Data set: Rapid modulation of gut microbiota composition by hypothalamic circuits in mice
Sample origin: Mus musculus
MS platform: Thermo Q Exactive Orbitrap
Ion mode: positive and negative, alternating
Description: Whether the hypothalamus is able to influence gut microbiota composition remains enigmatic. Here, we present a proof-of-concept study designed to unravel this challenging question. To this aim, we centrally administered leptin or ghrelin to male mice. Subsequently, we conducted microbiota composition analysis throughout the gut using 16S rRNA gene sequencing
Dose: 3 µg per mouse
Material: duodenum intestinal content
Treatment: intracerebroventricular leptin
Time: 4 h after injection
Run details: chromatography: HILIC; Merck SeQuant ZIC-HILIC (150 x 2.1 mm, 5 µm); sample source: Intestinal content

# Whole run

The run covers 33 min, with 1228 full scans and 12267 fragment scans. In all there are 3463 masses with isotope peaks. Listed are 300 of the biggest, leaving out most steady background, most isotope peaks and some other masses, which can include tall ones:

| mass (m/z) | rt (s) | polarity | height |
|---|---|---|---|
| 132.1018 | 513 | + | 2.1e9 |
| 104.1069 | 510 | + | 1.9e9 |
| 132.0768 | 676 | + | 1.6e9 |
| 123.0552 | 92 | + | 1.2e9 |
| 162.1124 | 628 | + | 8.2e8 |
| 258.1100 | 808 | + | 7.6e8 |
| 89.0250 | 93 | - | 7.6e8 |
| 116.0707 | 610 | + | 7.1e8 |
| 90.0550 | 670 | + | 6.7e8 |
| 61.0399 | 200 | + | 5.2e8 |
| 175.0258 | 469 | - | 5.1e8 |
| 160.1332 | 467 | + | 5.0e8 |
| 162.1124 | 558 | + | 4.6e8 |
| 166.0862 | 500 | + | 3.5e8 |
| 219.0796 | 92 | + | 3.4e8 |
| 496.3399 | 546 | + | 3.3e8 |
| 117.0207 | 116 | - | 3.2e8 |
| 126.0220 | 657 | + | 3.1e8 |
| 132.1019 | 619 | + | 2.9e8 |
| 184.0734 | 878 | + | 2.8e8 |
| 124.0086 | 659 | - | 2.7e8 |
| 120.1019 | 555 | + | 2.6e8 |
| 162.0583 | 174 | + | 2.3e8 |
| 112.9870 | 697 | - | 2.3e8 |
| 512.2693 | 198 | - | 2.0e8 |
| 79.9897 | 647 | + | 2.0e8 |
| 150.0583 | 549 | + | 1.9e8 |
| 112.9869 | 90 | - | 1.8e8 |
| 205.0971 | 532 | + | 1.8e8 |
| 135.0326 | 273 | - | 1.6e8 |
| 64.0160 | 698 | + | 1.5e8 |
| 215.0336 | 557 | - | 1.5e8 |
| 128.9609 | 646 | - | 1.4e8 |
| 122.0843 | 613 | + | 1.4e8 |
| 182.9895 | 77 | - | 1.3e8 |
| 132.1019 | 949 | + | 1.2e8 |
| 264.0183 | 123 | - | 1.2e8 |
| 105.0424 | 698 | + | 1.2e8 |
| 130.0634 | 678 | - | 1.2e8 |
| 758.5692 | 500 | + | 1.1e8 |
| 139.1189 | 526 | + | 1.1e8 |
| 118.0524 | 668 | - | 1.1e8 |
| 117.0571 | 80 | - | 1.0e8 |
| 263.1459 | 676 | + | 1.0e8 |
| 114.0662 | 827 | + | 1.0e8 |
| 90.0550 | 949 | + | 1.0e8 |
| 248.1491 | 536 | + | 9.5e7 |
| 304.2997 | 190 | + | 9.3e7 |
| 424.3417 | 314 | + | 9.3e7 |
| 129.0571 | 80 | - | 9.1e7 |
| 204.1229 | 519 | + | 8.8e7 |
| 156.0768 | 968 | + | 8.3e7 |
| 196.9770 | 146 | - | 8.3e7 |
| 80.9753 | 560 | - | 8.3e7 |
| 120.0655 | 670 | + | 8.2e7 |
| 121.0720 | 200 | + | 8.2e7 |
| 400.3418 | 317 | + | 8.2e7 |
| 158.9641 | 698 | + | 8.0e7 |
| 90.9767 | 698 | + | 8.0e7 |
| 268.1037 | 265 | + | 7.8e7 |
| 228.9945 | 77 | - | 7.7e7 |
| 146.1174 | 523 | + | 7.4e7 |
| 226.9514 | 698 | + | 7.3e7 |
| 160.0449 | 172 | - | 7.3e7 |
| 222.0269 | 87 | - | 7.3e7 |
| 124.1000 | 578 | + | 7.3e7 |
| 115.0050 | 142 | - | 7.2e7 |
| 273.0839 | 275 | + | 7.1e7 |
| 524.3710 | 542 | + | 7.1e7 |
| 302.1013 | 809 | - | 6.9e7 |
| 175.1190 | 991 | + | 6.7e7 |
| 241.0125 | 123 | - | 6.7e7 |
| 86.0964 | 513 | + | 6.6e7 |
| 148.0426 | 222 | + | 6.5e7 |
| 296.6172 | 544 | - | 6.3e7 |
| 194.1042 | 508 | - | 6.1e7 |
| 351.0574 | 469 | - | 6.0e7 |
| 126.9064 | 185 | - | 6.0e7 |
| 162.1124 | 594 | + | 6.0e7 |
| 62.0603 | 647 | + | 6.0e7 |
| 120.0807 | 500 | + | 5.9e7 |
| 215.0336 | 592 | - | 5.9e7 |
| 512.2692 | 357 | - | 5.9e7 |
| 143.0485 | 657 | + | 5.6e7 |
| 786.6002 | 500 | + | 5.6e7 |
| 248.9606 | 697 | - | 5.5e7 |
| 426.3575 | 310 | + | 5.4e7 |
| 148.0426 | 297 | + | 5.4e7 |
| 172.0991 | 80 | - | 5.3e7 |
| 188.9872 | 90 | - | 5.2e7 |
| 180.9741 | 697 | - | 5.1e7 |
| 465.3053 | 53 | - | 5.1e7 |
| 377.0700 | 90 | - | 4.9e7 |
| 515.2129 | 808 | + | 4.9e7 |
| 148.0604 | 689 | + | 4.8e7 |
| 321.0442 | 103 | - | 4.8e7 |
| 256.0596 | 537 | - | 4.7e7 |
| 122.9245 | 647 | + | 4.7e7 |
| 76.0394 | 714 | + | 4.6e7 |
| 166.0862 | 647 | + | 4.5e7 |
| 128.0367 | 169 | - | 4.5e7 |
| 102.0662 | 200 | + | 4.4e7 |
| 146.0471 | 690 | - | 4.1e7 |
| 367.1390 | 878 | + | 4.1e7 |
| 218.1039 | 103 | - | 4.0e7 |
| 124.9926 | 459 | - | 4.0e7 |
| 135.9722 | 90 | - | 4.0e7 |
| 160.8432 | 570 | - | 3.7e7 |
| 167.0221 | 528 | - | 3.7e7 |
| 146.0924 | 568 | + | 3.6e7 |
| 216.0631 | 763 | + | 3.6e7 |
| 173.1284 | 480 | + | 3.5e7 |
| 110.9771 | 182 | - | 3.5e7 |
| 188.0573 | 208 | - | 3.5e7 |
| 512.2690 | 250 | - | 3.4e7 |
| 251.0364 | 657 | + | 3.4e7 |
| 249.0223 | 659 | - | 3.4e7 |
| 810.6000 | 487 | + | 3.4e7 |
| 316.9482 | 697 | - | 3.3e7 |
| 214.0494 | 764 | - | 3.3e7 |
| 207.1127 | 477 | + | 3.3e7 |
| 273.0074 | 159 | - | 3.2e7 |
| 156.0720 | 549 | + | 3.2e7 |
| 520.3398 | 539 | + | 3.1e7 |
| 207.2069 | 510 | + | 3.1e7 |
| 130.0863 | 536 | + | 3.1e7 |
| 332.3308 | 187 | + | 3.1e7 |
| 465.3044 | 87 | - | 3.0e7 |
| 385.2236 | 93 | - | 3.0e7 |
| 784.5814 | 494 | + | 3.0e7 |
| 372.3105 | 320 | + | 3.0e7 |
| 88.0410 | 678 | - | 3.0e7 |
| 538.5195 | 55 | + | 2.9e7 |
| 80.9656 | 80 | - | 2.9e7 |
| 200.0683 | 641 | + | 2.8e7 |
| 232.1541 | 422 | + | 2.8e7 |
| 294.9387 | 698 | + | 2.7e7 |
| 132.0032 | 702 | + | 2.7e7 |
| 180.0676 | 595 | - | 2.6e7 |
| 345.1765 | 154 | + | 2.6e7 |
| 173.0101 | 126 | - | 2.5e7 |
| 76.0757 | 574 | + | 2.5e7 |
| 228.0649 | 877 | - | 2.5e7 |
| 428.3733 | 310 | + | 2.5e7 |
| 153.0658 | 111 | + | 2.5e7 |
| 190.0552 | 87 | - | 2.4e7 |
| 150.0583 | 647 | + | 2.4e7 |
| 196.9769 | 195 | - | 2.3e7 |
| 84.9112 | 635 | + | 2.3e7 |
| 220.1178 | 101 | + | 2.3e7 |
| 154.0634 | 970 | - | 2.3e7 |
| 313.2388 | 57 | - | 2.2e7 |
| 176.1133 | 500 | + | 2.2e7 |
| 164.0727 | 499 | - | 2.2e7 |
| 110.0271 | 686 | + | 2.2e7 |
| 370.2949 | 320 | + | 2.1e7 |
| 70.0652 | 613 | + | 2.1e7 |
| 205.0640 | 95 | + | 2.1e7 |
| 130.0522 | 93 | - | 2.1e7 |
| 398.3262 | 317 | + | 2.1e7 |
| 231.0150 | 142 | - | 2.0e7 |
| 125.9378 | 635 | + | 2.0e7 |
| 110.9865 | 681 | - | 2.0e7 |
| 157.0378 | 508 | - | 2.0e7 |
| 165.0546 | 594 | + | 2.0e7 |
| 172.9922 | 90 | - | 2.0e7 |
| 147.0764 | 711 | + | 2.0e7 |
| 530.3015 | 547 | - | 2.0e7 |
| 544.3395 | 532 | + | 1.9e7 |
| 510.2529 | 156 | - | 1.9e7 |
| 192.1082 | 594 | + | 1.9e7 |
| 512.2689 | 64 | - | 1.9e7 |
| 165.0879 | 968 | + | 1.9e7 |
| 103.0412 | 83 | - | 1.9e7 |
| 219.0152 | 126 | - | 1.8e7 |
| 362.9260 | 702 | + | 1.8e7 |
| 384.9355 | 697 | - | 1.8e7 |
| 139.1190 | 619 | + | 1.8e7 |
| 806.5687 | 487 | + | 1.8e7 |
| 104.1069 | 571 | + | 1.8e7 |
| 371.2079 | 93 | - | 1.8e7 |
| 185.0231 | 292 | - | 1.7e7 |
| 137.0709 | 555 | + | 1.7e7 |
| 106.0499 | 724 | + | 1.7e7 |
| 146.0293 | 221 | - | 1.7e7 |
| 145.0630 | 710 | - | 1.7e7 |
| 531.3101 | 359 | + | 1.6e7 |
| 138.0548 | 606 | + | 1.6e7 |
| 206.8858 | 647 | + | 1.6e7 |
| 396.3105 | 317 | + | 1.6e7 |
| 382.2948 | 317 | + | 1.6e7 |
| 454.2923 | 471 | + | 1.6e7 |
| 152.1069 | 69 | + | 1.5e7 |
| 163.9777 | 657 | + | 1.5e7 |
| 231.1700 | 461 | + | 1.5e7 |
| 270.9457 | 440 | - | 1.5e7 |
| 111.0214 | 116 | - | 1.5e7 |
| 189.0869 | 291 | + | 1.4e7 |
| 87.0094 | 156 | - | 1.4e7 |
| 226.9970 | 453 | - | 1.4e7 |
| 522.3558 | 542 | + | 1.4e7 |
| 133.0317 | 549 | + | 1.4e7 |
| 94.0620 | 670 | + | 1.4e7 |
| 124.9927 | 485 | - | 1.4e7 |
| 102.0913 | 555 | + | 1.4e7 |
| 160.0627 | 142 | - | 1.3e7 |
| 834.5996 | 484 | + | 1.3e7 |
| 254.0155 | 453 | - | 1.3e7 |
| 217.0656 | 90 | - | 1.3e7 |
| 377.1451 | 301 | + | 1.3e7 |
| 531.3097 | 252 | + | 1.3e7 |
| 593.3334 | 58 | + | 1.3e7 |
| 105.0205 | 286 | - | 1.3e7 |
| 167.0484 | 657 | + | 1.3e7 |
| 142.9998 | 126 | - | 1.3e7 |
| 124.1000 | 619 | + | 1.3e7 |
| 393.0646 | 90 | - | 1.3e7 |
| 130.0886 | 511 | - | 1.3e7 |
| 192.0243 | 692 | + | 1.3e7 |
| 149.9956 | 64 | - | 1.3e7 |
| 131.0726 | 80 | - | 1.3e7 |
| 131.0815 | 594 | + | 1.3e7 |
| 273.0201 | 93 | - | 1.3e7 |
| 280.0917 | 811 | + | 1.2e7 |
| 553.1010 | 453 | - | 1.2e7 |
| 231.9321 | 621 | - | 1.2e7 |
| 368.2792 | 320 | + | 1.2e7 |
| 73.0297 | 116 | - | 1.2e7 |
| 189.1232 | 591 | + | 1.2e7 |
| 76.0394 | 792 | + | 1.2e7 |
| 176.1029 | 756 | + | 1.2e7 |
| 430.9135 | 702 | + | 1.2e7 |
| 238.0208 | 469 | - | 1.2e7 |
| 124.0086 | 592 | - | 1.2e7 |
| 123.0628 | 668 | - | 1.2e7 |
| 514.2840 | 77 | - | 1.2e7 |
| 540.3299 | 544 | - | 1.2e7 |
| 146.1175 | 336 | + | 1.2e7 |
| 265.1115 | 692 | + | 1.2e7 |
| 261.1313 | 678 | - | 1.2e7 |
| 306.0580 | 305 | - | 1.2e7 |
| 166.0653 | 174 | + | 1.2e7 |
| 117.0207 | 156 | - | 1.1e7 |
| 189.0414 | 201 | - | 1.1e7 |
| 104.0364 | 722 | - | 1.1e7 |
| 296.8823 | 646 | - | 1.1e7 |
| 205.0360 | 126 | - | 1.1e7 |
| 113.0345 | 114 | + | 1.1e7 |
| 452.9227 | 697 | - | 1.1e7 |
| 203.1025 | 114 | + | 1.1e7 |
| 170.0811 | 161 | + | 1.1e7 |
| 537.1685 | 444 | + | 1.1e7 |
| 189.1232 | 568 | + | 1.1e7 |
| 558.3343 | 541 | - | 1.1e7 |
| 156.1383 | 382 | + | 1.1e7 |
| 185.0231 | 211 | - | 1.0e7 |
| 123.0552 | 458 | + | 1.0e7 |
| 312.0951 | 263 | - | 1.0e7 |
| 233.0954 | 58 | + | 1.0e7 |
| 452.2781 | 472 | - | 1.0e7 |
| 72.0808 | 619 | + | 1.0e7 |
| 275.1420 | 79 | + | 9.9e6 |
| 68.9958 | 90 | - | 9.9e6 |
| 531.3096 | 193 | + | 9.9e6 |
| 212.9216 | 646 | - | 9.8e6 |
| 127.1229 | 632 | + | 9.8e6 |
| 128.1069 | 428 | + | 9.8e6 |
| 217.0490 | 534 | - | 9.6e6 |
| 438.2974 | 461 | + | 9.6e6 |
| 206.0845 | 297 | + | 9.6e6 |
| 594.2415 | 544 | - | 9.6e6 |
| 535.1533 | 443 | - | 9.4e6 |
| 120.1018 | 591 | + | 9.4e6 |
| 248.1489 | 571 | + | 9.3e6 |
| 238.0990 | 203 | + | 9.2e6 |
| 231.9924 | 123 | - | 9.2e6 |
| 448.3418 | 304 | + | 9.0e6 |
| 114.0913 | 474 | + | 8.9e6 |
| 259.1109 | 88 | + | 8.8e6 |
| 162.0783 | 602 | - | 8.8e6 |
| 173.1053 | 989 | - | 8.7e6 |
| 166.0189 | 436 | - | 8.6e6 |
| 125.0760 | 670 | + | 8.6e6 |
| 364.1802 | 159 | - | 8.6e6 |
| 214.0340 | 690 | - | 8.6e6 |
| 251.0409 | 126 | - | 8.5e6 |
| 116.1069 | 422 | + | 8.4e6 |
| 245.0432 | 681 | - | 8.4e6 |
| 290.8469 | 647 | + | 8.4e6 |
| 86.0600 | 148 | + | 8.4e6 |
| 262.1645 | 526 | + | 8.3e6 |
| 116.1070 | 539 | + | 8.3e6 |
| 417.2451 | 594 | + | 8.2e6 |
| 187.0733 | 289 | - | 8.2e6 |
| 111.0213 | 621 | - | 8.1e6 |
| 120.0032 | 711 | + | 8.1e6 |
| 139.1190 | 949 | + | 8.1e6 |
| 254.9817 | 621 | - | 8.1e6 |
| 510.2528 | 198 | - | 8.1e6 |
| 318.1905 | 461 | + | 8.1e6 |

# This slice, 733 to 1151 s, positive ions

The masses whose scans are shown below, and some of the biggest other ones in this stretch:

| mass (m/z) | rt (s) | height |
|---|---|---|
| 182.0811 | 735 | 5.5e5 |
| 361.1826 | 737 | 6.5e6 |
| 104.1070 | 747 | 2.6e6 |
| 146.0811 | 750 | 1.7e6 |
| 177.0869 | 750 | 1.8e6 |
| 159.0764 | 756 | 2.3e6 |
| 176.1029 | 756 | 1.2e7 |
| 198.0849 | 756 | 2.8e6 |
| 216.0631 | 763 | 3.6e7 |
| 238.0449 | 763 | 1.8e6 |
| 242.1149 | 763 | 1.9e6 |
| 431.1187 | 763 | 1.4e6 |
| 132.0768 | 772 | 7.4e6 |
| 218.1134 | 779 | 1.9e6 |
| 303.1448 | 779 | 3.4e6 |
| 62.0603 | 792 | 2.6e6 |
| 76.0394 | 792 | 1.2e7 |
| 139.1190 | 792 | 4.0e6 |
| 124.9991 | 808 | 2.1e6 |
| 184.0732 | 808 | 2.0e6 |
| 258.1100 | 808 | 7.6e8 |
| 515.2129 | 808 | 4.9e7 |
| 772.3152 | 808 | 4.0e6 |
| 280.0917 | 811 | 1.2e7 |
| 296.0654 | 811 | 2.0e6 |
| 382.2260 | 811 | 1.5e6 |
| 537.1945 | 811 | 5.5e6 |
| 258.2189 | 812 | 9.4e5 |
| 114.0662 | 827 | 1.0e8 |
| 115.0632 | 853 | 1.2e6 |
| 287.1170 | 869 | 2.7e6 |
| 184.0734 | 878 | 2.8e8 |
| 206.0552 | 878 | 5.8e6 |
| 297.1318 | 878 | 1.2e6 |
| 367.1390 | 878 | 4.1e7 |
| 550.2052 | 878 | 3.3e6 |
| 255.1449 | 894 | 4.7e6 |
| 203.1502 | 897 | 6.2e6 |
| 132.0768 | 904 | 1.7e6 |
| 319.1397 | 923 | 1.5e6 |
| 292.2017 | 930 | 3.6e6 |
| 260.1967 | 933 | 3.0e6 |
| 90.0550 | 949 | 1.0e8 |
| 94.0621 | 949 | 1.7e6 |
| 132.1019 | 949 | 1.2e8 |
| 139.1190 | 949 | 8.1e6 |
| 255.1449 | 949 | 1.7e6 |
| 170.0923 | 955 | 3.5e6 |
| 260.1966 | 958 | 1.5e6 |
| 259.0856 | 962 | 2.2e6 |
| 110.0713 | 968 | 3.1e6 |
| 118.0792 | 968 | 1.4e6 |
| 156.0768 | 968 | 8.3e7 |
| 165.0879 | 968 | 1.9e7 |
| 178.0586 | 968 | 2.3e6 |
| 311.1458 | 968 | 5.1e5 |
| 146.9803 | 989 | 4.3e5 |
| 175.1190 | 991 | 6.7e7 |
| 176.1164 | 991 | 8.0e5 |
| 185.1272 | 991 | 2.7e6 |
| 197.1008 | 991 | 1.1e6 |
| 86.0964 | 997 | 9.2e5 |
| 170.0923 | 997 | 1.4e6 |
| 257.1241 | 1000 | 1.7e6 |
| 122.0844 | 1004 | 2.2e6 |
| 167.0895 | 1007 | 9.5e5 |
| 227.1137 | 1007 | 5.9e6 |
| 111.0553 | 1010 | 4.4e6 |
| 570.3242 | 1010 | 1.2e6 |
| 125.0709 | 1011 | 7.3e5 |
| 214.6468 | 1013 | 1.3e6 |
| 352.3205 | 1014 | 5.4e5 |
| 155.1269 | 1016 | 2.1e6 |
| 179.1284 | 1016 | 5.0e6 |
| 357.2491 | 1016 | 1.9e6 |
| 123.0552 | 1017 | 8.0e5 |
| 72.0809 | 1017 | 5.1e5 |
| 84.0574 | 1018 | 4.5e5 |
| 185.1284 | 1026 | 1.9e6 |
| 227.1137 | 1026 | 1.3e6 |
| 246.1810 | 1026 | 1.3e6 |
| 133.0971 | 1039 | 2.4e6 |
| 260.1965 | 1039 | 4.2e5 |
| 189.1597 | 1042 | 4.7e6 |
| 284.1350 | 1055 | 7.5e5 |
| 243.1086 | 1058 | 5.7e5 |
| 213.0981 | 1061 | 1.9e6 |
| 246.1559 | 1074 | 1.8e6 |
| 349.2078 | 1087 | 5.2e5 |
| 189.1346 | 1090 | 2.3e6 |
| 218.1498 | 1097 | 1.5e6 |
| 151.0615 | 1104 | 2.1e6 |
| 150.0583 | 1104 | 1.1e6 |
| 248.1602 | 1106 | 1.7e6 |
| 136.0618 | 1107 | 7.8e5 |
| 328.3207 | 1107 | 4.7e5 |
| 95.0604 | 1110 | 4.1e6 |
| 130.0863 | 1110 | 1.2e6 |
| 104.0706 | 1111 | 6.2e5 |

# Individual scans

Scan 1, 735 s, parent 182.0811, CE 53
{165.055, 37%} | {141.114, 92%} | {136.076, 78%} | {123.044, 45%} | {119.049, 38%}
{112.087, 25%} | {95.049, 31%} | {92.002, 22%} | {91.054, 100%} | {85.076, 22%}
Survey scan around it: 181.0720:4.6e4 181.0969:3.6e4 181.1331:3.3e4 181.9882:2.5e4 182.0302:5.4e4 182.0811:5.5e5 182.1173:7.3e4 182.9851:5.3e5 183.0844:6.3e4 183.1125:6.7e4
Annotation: Likely Tyrosine, NC(Cc1ccc(O)cc1)C(=O)O or a close isomer (C9H11NO3, [M+H]+). Likely class: Carboxylic acids and derivatives.
Fragment ions: m/z 91.054 C7H7+ | m/z 95.049 C6H7O+ | m/z 119.049 C8H7O+ | m/z 123.044 C7H7O2+ | m/z 136.076 C8H10NO+ | m/z 165.055 C9H9O3+
Structure candidates for C9H11NO3 [M+H]+, most likely first: Tyrosine, NC(Cc1ccc(O)cc1)C(=O)O (44%) | not listed (56%)

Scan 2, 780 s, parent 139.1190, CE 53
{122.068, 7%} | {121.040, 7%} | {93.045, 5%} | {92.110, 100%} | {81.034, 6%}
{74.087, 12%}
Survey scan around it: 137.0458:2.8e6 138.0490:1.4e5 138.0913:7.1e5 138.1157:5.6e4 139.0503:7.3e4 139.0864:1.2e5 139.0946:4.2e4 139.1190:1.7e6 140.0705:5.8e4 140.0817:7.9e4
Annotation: Formula: undetermined. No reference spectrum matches.

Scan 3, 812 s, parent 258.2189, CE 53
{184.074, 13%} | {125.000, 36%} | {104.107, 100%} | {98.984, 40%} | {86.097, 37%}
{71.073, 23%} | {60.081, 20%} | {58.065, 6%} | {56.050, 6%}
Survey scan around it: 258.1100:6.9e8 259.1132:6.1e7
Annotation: Small ions: 104.107 C5H14NO+, 86.097 C5H12N+, 60.081 C3H10N+, 58.065 C3H8N+, 56.050 C3H6N+. Often a marker: 104.107 (choline); isomers are possible. Formula: undetermined. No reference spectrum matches. The spectrum may be mixed.

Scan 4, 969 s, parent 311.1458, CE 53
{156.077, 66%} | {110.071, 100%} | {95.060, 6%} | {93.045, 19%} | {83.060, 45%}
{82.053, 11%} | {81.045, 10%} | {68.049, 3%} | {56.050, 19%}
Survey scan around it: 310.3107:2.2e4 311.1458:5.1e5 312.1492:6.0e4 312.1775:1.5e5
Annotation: Ion formula C12H19N6O4+; adduct and structure open. Likely class: Carboxylic acids and derivatives.
Fragment ions: m/z 56.050 C3H6N+ | m/z 81.045 C4H5N2+ | m/z 83.060 C4H7N2+ | m/z 93.045 C5H5N2+ | m/z 95.060 C5H7N2+ | m/z 110.071 C5H8N3+ | m/z 156.077 C6H10N3O2+

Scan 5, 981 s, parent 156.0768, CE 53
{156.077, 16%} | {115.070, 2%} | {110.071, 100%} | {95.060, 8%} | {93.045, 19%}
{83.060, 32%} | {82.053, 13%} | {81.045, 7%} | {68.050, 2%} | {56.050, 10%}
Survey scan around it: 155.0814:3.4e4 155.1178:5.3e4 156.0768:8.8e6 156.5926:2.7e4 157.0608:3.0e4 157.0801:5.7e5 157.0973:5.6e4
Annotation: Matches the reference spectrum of histidine. Formula C6H9N3O2, ion [M+H]+, structure NC(Cc1c[nH]cn1)C(=O)O. Belongs to Organic acids and derivatives > Carboxylic acids and derivatives.
Fragment ions: m/z 56.050 C3H6N+ | m/z 68.050 C4H6N+ | m/z 81.045 C4H5N2+ (piece *Cc1c[nH]cn1) | m/z 83.060 C4H7N2+ (piece *Cc1c[nH]cn1) | m/z 93.045 C5H5N2+ | m/z 95.060 C5H7N2+ | m/z 110.071 C5H8N3+ histidine immonium | m/z 156.077 C6H10N3O2+ precursor

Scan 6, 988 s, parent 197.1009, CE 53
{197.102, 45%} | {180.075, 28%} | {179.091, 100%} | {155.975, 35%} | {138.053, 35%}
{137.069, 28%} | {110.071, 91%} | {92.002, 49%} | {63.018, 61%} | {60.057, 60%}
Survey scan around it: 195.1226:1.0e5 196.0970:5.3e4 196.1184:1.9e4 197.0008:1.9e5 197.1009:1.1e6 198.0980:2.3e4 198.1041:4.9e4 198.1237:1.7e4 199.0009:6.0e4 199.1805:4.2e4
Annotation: Tentatively Arginine, NC(N)=NCCCC(N)C(=O)O (C6H14N4O2, [M+Na]+). Likely class: Carboxylic acids and derivatives.
Fragment ions: m/z 110.071 C5H8N3+ | m/z 137.069 C5H10N2NaO+ | m/z 138.053 C5H9NNaO2+ | m/z 179.091 C6H12N4NaO+ | m/z 180.075 C6H11N3NaO2+ | m/z 197.102 C6H14N4NaO2+ precursor
Structure candidates for C6H14N4O2 [M+Na]+, most likely first: Arginine, NC(N)=NCCCC(N)C(=O)O (60%) | not listed (40%)

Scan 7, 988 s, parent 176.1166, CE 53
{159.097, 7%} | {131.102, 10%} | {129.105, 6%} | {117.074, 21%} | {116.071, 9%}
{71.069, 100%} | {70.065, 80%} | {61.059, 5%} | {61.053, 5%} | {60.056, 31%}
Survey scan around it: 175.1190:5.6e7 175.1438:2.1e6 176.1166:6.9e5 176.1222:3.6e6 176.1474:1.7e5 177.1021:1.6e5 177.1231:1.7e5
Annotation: Small ions: 116.071 C5H10NO2+, 70.065 C4H8N+. Often a marker: 70.065 (proline immonium); isomers are possible. Formula: undetermined. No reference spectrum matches. The spectrum may be mixed.

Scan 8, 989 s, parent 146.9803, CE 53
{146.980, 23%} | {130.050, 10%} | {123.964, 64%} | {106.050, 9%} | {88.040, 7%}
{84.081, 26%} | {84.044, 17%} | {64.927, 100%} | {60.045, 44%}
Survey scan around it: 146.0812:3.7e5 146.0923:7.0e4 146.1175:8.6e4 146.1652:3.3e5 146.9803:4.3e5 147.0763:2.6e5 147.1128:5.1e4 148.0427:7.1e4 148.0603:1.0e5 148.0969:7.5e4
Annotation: Reads as inorganic or metal-containing ion.

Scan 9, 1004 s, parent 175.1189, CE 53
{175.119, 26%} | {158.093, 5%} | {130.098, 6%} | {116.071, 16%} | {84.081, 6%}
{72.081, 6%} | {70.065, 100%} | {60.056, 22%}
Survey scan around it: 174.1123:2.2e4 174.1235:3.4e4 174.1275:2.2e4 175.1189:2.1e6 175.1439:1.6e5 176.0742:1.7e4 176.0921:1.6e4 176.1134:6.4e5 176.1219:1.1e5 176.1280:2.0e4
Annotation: This mass peaks at the same time as that of scan 6, and the two masses fit one molecule, C6H14N4O2, as [M+Na]+ there and [M+H]+ here. Putatively Arginine (C6H14N4O2, [M+H]+): N=C(N)NCCCC(N)C(=O)O. Belongs to Organic acids and derivatives / Carboxylic acids and derivatives.
Fragment ions: m/z 70.065 C4H8N+ | m/z 72.081 C4H10N+ | m/z 116.071 C5H10NO2+ (piece *CCCC(N)C(=O)O) | m/z 130.098 C5H12N3O+ | m/z 158.093 C6H12N3O2+ | m/z 175.119 C6H15N4O2+ precursor

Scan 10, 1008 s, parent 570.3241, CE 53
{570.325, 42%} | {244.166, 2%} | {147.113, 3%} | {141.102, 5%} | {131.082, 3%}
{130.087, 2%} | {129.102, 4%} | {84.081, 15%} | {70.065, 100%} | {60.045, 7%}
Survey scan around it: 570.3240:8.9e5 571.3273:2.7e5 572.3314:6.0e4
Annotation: Ion formula C25H44N7O8+; adduct and structure open. Likely class: Polypeptides.
Fragment ions: m/z 60.045 C2H6NO+ | m/z 70.065 C4H8N+ | m/z 84.081 C5H10N+ | m/z 141.102 C7H13N2O+ | m/z 570.325 C25H44N7O8+ precursor

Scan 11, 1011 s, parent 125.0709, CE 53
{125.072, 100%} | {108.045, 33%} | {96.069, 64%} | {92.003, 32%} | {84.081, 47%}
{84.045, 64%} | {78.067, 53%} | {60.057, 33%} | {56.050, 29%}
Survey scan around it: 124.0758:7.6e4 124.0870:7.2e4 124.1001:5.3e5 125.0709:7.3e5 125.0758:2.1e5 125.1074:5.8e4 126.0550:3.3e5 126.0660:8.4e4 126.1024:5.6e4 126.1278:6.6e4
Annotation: Ion formula C6H9N2O+; adduct and structure open.
Fragment ions: m/z 56.050 C3H6N+ | m/z 84.045 C4H6NO+ | m/z 108.045 C6H6NO+ | m/z 125.072 C6H9N2O+ precursor

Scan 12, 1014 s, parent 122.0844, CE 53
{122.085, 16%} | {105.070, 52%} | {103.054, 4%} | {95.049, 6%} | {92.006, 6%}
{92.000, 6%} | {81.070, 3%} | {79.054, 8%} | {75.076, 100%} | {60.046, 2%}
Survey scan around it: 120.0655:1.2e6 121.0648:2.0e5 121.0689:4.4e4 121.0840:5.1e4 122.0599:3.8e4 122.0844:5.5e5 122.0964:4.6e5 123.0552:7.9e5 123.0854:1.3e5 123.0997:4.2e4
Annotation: Small ions: 79.054 C6H7+. Formula: undetermined. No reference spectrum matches. The spectrum may be mixed.

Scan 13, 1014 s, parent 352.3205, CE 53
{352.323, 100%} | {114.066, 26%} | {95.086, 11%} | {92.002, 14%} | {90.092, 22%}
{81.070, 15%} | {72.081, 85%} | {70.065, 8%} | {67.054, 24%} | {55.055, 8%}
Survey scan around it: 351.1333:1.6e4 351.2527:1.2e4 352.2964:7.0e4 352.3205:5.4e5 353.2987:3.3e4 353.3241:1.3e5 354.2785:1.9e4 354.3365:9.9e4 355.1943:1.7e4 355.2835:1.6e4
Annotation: [M+H]+ of C22H41NO2; a weak lead is 2-(dimethylamino)ethyl (9Z,12Z)-octadeca-9,12-dienoate, CCCCCC=CCC=CCCCCCCCC(=O)OCCN(C)C or something close to it. Likely class: Fatty Acyls.
Fragment ions: m/z 55.055 C4H7+ | m/z 67.054 C5H7+ | m/z 70.065 C4H8N+ | m/z 72.081 C4H10N+ | m/z 81.070 C6H9+ | m/z 90.092 C4H12NO+ | m/z 95.086 C7H11+ | m/z 352.323 C22H42NO2+ precursor

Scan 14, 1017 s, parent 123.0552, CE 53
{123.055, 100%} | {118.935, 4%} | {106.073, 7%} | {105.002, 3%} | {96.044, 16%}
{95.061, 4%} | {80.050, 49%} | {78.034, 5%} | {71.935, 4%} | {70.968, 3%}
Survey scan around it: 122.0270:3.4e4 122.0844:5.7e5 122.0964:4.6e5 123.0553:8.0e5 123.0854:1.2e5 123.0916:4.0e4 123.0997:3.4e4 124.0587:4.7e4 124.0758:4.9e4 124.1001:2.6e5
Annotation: Tentatively Nicotinamide, NC(=O)c1cccnc1 (C6H6N2O, [M+H]+). Likely class: Pyridines and derivatives.
Fragment ions: m/z 78.034 C5H4N+ | m/z 80.050 C5H6N+ | m/z 95.061 C5H7N2+ | m/z 96.044 C5H6NO+ | m/z 123.055 C6H7N2O+ precursor
Structure candidates for C6H6N2O [M+H]+, most likely first: Nicotinamide, NC(=O)c1cccnc1 (62%) | not listed (38%)

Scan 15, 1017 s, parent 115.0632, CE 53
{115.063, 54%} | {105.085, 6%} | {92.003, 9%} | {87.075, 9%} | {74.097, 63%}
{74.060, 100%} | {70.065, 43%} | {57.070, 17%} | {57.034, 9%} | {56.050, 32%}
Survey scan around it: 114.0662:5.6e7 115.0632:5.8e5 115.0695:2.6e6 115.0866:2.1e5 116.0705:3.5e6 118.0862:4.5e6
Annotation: Small ions: 74.060 C3H8NO+, 70.065 C4H8N+, 57.070 C4H9+, 57.034 C3H5O+, 56.050 C3H6N+. Often a marker: 70.065 (proline immonium); isomers are possible. Formula: undetermined. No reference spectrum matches. The spectrum may be mixed.

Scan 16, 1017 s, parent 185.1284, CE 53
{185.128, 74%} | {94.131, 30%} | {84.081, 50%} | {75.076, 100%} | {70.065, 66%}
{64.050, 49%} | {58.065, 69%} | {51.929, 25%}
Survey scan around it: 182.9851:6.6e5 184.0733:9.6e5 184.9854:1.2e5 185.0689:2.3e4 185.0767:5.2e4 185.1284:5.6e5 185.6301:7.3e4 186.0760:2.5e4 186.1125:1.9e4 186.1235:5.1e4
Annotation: Reads as multiply charged ion. This ion alone may not settle the call.

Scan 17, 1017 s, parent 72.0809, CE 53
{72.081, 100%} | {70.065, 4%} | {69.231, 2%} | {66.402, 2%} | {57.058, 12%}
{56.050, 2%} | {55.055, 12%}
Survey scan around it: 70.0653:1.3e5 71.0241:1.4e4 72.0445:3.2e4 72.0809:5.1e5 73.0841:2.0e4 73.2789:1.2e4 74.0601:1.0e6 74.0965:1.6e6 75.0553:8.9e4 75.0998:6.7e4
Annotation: Ion formula C4H10N+; adduct and structure open. Possibly formed in the source.
Fragment ions: m/z 55.055 C4H7+ | m/z 56.050 C3H6N+ | m/z 72.081 C4H10N+ precursor

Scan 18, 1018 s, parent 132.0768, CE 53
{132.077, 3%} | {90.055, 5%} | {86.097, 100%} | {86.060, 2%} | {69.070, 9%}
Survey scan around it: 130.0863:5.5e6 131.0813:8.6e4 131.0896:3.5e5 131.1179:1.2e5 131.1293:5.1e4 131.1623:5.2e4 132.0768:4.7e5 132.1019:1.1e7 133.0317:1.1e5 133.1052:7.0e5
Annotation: Ion formula C4H10N3O2+; adduct and structure open. Some main peaks are unassigned, so the spectrum may be mixed. The spectrum may be mixed.

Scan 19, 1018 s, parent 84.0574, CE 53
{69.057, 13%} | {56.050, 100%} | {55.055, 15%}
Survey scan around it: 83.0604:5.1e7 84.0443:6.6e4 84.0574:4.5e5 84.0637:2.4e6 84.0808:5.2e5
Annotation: C3H6N3+; most likely C3H5N3 as [M+H]+. No structure assigned. The spectrum may be mixed.

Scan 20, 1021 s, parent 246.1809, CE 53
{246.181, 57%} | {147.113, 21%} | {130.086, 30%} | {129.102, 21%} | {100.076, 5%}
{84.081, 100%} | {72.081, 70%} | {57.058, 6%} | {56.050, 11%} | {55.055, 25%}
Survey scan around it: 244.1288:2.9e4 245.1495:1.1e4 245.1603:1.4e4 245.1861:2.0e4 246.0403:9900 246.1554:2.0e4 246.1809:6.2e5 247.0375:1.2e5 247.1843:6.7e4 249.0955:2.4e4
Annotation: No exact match. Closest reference: Lysyl-Isoleucine, CCC(C)C(NC(=O)C(N)CCCCN)C(=O)O ([M+H]+ 260.1969), shifted by -14.0157 (-CH2). (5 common, 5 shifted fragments) Likely C11H23N3O3, observed as [M+H]+. The scaffold is a hypothesis.
Fragment ions: m/z 55.055 C4H7+ | m/z 56.050 C3H6N+ | m/z 72.081 C4H10N+ | m/z 84.081 C5H10N+ | m/z 100.076 C5H10NO+ | m/z 129.102 C6H13N2O+ | m/z 130.086 C6H12NO2+ | m/z 147.113 C6H15N2O2+ | m/z 246.181 C11H24N3O3+ precursor

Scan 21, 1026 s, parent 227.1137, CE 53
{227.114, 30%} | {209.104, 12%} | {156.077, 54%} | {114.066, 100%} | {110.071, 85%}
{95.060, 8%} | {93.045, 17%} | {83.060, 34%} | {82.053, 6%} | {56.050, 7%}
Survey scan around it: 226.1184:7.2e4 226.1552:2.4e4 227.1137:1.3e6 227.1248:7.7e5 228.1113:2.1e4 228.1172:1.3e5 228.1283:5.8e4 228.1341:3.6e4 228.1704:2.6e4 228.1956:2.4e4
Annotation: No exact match. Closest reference: N-Acetyl-L-carnosine, CC(=O)NCCC(=O)NC(Cc1c[nH]cn1)C(=O)O ([M+H]+ 269.1244), shifted by -42.0106 (-C2H2O). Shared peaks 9, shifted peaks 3. Ion C9H15N4O3+, neutral C9H14N4O3. Treat the relationship as a lead only.
Fragment ions: m/z 56.050 C3H6N+ | m/z 83.060 C4H7N2+ | m/z 93.045 C5H5N2+ | m/z 95.060 C5H7N2+ | m/z 110.071 C5H8N3+ | m/z 114.066 C4H8N3O+ | m/z 156.077 C6H10N3O2+ | m/z 209.104 C9H13N4O2+ | m/z 227.114 C9H15N4O3+ precursor

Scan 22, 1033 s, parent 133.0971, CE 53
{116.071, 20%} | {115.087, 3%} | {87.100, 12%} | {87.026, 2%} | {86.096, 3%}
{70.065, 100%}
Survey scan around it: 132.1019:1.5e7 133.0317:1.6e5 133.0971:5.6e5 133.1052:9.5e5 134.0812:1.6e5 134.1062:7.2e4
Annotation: [M+H]+ of C5H12N2O2, probably Ornithine, NCCCC(N)C(=O)O. Likely class: Carboxylic acids and derivatives. The spectrum may be mixed.
Fragment ions: m/z 70.065 C4H8N+ | m/z 116.071 C5H10NO2+
Structure candidates for C5H12N2O2 [M+H]+, most likely first: Ornithine, NCCCC(N)C(=O)O (82%) | not listed (18%)

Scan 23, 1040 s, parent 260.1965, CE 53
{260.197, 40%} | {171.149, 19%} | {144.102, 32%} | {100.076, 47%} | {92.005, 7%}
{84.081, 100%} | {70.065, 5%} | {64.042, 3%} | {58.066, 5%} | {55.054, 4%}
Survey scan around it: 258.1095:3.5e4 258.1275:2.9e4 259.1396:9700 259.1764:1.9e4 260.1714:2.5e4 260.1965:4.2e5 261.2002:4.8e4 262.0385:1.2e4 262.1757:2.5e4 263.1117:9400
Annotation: C12H26N3O3+; most likely C12H25N3O3 as [M+H]+. No structure assigned. Likely class: Carboxylic acids and derivatives.
Fragment ions: m/z 55.054 C4H7+ | m/z 58.066 C3H8N+ | m/z 70.065 C4H8N+ | m/z 84.081 C5H10N+ | m/z 100.076 C5H10NO+ | m/z 144.102 C7H14NO2+ | m/z 171.149 C9H19N2O+ | m/z 260.197 C12H26N3O3+ precursor
Structure candidates for C12H25N3O3 [M+H]+, most likely first: CC(=O)NCCCNCCCCNCCC(=O)O (in silico) (22%) | not listed (78%)

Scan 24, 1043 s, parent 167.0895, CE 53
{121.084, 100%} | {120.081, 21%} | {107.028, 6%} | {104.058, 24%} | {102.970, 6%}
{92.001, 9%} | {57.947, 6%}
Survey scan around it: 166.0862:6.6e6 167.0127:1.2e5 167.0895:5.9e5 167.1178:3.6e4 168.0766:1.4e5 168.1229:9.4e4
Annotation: Ion formula C9H12NO2+; adduct and structure open. What was isolated is the M+1 isotope of that ion.

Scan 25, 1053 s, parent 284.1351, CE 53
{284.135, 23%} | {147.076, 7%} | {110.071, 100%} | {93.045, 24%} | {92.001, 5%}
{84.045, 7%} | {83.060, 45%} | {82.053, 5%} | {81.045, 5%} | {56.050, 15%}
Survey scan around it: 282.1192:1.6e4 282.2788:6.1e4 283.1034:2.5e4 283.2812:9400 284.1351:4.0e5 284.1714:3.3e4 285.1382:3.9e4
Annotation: C11H18N5O4+; most likely C11H17N5O4 as [M+H]+. No structure assigned. Likely class: Carboxylic acids and derivatives.
Fragment ions: m/z 56.050 C3H6N+ | m/z 81.045 C4H5N2+ | m/z 83.060 C4H7N2+ | m/z 84.045 C4H6NO+ | m/z 93.045 C5H5N2+ | m/z 110.071 C5H8N3+ | m/z 147.076 C5H11N2O3+ | m/z 284.135 C11H18N5O4+ precursor
Structure candidates for C11H17N5O4 [M+H]+, most likely first: Histidylglutamine, NC(=O)CCC(NC(=O)C(N)Cc1c[nH]cn1)C(=O)O (45%) | not listed (55%)

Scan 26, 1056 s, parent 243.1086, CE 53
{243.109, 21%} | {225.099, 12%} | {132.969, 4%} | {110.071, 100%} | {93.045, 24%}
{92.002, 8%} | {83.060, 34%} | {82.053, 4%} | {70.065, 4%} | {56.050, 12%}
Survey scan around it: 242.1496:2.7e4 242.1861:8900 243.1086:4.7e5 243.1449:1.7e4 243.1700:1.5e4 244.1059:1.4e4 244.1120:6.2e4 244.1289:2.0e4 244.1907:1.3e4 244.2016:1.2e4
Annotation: Ion formula C9H15N4O4+; adduct and structure open. Likely class: Carboxylic acids and derivatives.
Fragment ions: m/z 56.050 C3H6N+ | m/z 83.060 C4H7N2+ | m/z 93.045 C5H5N2+ | m/z 110.071 C5H8N3+ | m/z 225.099 C9H13N4O3+ | m/z 243.109 C9H15N4O4+ precursor

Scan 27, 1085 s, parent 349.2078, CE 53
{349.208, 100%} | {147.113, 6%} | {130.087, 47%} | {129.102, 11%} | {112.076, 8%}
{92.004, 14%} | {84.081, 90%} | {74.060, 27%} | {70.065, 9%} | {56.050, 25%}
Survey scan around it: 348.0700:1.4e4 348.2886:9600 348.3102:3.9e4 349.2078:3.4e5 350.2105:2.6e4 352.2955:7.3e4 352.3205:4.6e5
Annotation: C14H29N4O6+; most likely C14H28N4O6 as [M+H]+. No structure assigned. Likely class: Polypeptides.
Fragment ions: m/z 56.050 C3H6N+ | m/z 70.065 C4H8N+ | m/z 74.060 C3H8NO+ | m/z 84.081 C5H10N+ | m/z 112.076 C6H10NO+ | m/z 129.102 C6H13N2O+ | m/z 130.087 C6H12NO2+ | m/z 147.113 C6H15N2O2+ | m/z 349.208 C14H29N4O6+ precursor
Structure candidates for C14H28N4O6 [M+H]+, most likely first: Thr-Thr-Lys, CC(O)C(N)C(=O)NC(C(=O)NC(CCCCN)C(=O)O)C(C)O (47%) | Thr-Lys-Thr, CC(O)C(N)C(=O)NC(CCCCN)C(=O)NC(C(=O)O)C(C)O (4%) | not listed (49%)

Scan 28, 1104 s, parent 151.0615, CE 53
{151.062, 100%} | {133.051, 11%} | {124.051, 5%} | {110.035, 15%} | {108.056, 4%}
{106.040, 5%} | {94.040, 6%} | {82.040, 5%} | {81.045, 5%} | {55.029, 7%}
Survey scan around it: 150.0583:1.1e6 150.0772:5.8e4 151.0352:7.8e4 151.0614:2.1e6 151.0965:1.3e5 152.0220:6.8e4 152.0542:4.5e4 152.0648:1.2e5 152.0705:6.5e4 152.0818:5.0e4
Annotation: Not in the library, but it fragments like Hypoxanthine (O=c1[nH]cnc2[nH]cnc12) offset by +14.0157 = +CH2. 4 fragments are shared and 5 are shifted. Formula C6H6N4O, [M+H]+. Treat the relationship as a lead only.
Fragment ions: m/z 55.029 C2H3N2+ | m/z 81.045 C4H5N2+ | m/z 82.040 C3H4N3+ | m/z 94.040 C4H4N3+ | m/z 106.040 C5H4N3+ | m/z 108.056 C5H6N3+ | m/z 110.035 C4H4N3O+ | m/z 124.051 C5H6N3O+ | m/z 133.051 C6H5N4+ | m/z 151.062 C6H7N4O+ precursor

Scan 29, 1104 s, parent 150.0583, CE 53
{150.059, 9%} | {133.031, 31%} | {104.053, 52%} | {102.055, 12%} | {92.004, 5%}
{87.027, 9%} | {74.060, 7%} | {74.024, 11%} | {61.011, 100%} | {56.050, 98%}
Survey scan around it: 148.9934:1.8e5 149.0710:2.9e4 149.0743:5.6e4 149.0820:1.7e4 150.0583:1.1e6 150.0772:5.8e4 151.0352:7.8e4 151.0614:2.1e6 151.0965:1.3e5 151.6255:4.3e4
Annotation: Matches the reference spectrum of Methionine. Formula C5H11NO2S, ion [M+H]+, structure CSCCC(N)C(=O)O. Class: Organic acids and derivatives > Carboxylic acids and derivatives.
Fragment ions: m/z 56.050 C3H6N+ | m/z 61.011 C2H5S+ | m/z 74.024 C2H4NO2+ | m/z 74.060 C3H8NO+ | m/z 87.027 C4H7S+ | m/z 102.055 C4H8NO2+ | m/z 104.053 C4H10NS+ | m/z 133.031 C5H9O2S+ | m/z 150.059 C5H12NO2S+ precursor

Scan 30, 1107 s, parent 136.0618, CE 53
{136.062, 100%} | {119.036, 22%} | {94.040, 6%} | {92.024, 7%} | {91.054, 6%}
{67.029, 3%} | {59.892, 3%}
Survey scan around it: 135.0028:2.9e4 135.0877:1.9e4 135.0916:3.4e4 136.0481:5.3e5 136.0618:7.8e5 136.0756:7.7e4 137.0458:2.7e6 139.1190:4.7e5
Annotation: Ion formula C5H6N5+; adduct and structure open. Likely class: Imidazopyrimidines.
Fragment ions: m/z 67.029 C3H3N2+ | m/z 92.024 C4H2N3+ | m/z 94.040 C4H4N3+ | m/z 119.036 C5H3N4+ | m/z 136.062 C5H6N5+ precursor

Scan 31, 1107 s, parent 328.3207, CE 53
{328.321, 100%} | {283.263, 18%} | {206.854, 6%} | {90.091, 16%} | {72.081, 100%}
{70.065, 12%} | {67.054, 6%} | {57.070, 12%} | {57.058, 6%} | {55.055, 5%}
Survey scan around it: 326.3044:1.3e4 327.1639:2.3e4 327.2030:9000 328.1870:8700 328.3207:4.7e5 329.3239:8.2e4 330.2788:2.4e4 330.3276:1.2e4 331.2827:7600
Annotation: C20H42NO2+; most likely C20H41NO2 as [M+H]+. No structure assigned. Likely class: Fatty Acyls.
Fragment ions: m/z 55.055 C4H7+ | m/z 57.070 C4H9+ | m/z 67.054 C5H7+ | m/z 70.065 C4H8N+ | m/z 72.081 C4H10N+ | m/z 90.091 C4H12NO+ | m/z 283.263 C18H35O2+ | m/z 328.321 C20H42NO2+ precursor
Structure candidates for C20H41NO2 [M+H]+, most likely first: 2-(dimethylamino)ethyl hexadecanoate, CCCCCCCCCCCCCCCC(=O)OCCN(C)C (16%) | 1-(dimethylamino)ethyl hexadecanoate, CCCCCCCCCCCCCCCC(=O)OC(C)N(C)C (9%) | not listed (75%)

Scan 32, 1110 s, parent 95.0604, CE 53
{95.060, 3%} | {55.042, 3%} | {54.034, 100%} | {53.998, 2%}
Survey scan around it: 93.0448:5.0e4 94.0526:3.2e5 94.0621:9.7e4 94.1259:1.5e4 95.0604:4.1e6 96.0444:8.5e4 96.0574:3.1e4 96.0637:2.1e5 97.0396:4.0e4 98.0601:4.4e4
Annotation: Ion formula C5H7N2+; adduct and structure open.
Fragment ions: m/z 54.034 C3H4N+ | m/z 95.060 C5H7N2+ precursor

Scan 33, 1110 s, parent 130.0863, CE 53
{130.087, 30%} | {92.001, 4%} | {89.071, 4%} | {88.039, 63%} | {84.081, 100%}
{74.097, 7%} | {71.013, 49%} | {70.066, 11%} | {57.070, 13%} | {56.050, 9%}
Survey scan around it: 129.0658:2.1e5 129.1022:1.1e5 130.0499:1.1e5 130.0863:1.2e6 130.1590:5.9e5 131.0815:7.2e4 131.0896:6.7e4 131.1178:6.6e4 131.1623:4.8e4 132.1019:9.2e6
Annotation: Ion formula C6H12NO2+; adduct and structure open. Likely class: Carboxylic acids and derivatives.
Fragment ions: m/z 56.050 C3H6N+ | m/z 57.070 C4H9+ | m/z 70.066 C4H8N+ | m/z 71.013 C3H3O2+ | m/z 74.097 C4H12N+ | m/z 84.081 C5H10N+ | m/z 88.039 C3H6NO2+ | m/z 130.087 C6H12NO2+ precursor

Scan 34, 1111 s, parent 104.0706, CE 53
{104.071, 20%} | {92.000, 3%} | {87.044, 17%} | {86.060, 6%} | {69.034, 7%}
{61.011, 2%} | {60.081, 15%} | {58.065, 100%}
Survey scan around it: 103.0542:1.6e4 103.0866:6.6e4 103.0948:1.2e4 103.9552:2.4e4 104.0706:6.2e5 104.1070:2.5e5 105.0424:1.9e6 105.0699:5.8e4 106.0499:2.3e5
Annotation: C4H10NO2+; most likely C4H9NO2 as [M+H]+. No structure assigned.
Fragment ions: m/z 58.065 C3H8N+ | m/z 60.081 C3H10N+ | m/z 69.034 C4H5O+ | m/z 86.060 C4H8NO+ | m/z 87.044 C4H7O2+ | m/z 104.071 C4H10NO2+ precursor

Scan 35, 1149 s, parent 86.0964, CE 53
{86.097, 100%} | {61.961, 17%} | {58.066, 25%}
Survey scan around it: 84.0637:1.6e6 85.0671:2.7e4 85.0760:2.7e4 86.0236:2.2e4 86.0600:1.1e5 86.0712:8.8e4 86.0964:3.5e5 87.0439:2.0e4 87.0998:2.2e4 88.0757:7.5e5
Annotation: Ion formula C5H12N+; adduct and structure open. A better scan would help confirm this.
Fragment ions: m/z 58.066 C3H8N+ | m/z 86.097 C5H12N+ precursor

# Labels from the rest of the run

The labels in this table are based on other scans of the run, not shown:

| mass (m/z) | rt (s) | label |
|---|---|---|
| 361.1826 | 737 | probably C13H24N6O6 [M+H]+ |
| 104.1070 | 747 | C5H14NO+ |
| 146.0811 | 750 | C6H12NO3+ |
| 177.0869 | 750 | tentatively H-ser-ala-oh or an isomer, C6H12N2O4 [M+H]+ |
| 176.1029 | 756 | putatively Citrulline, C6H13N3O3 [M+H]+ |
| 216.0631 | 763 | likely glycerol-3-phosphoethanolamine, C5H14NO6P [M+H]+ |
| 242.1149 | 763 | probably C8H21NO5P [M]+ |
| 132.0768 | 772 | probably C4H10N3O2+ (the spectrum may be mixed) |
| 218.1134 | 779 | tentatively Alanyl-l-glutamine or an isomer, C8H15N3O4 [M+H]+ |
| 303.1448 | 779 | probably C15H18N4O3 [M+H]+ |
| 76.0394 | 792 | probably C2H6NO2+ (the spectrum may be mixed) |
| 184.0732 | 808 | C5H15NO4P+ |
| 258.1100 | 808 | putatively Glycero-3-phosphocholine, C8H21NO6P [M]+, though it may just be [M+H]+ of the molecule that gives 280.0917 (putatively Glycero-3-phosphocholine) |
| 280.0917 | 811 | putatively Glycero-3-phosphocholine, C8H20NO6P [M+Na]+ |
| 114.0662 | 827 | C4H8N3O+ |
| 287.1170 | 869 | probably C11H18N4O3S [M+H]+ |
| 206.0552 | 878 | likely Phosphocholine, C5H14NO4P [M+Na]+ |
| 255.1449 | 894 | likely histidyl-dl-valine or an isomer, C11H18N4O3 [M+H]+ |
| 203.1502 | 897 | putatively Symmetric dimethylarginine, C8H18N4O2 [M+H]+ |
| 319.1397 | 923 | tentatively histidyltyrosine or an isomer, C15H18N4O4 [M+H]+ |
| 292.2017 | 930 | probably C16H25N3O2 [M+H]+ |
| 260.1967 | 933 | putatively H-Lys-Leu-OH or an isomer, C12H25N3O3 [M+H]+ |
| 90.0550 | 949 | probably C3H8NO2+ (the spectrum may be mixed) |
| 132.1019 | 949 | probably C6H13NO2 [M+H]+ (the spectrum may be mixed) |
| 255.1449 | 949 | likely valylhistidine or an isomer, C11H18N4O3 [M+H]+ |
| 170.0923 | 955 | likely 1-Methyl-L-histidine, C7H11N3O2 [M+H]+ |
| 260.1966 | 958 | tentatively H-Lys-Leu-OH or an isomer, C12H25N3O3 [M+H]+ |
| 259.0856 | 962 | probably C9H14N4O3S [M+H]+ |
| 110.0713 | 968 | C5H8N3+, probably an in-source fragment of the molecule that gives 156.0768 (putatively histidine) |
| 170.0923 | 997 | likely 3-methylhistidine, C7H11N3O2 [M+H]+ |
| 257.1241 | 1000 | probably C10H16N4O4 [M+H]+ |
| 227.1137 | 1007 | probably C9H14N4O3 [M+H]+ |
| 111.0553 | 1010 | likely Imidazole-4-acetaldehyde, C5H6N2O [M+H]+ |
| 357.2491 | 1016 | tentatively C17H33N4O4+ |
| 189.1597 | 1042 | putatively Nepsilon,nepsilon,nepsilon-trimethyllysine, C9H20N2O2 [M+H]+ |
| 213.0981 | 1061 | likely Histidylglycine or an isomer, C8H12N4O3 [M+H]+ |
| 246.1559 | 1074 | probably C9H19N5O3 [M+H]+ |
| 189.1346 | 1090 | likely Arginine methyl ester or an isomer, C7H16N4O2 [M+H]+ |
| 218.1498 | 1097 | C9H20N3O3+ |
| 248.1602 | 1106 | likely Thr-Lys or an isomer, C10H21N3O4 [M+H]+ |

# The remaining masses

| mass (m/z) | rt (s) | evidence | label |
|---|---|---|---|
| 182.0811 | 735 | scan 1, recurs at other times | likely Tyrosine or an isomer, C9H11NO3 [M+H]+ (perhaps background, or a peak's tail) |
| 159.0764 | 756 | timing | probably [M+H-NH3]+ of the molecule that gives 176.1029 (putatively Citrulline) |
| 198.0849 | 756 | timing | probably [M+Na]+ of the molecule that gives 176.1029 (putatively Citrulline) |
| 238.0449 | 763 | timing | probably [M+Na]+ of the molecule that gives 216.0631 (likely glycerol-3-phosphoethanolamine) |
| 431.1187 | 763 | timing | probably [2M+H]+ of the molecule that gives 216.0631 (likely glycerol-3-phosphoethanolamine) |
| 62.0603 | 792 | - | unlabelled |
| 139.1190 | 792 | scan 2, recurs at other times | unlabelled (perhaps background, or a peak's tail) |
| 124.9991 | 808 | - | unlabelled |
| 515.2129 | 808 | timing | probably [2M+H]+ of the molecule that gives 280.0917 (putatively Glycero-3-phosphocholine) |
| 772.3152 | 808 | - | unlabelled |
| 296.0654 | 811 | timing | probably [M+K]+ of the molecule that gives 280.0917 (putatively Glycero-3-phosphocholine) |
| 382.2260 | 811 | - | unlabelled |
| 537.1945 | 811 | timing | probably [2M+Na]+ of the molecule that gives 280.0917 (putatively Glycero-3-phosphocholine) |
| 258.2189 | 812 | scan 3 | unlabelled |
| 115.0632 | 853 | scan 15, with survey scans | probably an isotope peak of 114.0662 |
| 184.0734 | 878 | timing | probably [M+H]+ of the molecule that gives 206.0552 (likely Phosphocholine) |
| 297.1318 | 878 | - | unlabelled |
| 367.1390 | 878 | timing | probably [2M+H]+ of the molecule that gives 206.0552 (likely Phosphocholine) |
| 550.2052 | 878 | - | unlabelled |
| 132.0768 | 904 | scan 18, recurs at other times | probably C4H10N3O2+ (the spectrum may be mixed) (perhaps background, or a peak's tail) |
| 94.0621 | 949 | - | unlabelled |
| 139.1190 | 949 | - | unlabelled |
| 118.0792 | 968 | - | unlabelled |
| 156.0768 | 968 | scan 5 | putatively histidine, C6H9N3O2 [M+H]+ |
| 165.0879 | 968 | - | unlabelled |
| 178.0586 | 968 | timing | probably [M+Na]+ of the molecule that gives 156.0768 (putatively histidine) |
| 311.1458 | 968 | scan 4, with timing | probably [2M+H]+ of the molecule that gives 156.0768 (putatively histidine) |
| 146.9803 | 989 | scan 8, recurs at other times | probably an inorganic or metal-containing ion (perhaps background, or a peak's tail) |
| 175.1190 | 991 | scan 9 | putatively Arginine, C6H14N4O2 [M+H]+ |
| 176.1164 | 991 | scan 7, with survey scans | probably an isotope peak of 175.1190 |
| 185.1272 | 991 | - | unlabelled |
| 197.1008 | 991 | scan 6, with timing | probably [M+Na]+ of the molecule that gives 175.1190 (putatively Arginine) |
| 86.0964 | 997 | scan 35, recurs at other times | probably C5H12N+ (perhaps background, or a peak's tail) |
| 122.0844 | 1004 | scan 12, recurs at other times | unlabelled (perhaps background, or a peak's tail) |
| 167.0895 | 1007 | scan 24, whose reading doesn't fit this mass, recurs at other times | unlabelled (perhaps background, or a peak's tail) |
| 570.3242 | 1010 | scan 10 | C25H44N7O8+ |
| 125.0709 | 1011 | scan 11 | C6H9N2O+ |
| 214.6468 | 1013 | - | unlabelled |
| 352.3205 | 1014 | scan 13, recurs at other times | tentatively 2-(dimethylamino)ethyl (9Z,12Z)-octadeca-9,12-dienoate or an isomer, C22H41NO2 [M+H]+ (perhaps background, or a peak's tail) |
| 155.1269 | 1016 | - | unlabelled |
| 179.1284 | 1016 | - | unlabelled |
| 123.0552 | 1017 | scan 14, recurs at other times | tentatively Nicotinamide, C6H6N2O [M+H]+ (perhaps background, or a peak's tail) |
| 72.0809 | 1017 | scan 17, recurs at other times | C4H10N+ (perhaps background, or a peak's tail) |
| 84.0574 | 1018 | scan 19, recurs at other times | probably C3H5N3 [M+H]+ (the spectrum may be mixed) (perhaps background, or a peak's tail) |
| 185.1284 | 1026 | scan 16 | probably a multiply charged ion |
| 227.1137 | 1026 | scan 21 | probably C9H14N4O3 [M+H]+ |
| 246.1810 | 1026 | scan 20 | probably C11H23N3O3 [M+H]+ |
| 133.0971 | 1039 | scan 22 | likely Ornithine, C5H12N2O2 [M+H]+ (the spectrum may be mixed) |
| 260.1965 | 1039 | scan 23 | probably C12H25N3O3 [M+H]+ |
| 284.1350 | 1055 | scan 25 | probably C11H17N5O4 [M+H]+ |
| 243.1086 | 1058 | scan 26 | C9H15N4O4+ |
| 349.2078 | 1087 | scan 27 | probably C14H28N4O6 [M+H]+ |
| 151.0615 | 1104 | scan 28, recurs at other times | probably C6H6N4O [M+H]+ (perhaps background, or a peak's tail) |
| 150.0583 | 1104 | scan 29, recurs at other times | putatively Methionine, C5H11NO2S [M+H]+ (perhaps background, or a peak's tail) |
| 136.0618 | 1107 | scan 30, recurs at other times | C5H6N5+ (perhaps background, or a peak's tail) |
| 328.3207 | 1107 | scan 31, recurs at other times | probably C20H41NO2 [M+H]+ (perhaps background, or a peak's tail) |
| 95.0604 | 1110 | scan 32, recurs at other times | C5H7N2+ (perhaps background, or a peak's tail) |
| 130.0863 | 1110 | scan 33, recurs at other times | C6H12NO2+ (perhaps background, or a peak's tail) |
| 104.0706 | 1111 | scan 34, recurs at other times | probably C4H9NO2 [M+H]+ (perhaps background, or a peak's tail) |

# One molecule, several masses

- At 756 s, 3 masses probably come from one molecule, putatively Citrulline (C6H13N3O3): 176.1029 [M+H]+, 198.0849 [M+Na]+ and 159.0764 [M+H-NH3]+.
- At 763 s, 3 masses probably come from one molecule, likely glycerol-3-phosphoethanolamine (C5H14NO6P): 216.0631 [M+H]+, 238.0449 [M+Na]+ and 431.1187 [2M+H]+.
- At 811 s, 4 masses probably come from one molecule, putatively Glycero-3-phosphocholine (C8H20NO6P): 280.0917 [M+Na]+, 296.0654 [M+K]+, 515.2129 [2M+H]+ and 537.1945 [2M+Na]+.
- At 878 s, 3 masses probably come from one molecule, likely Phosphocholine (C5H14NO4P): 206.0552 [M+Na]+, 184.0734 [M+H]+ and 367.1390 [2M+H]+.
- At 968 s, 4 masses probably come from one molecule, putatively histidine (C6H9N3O2): 156.0768 [M+H]+, 178.0586 [M+Na]+, 311.1458 [2M+H]+ and 110.0713 fragment.
- At 991 s, 2 masses probably come from one molecule, putatively Arginine (C6H14N4O2): 175.1190 [M+H]+ and 197.1008 [M+Na]+.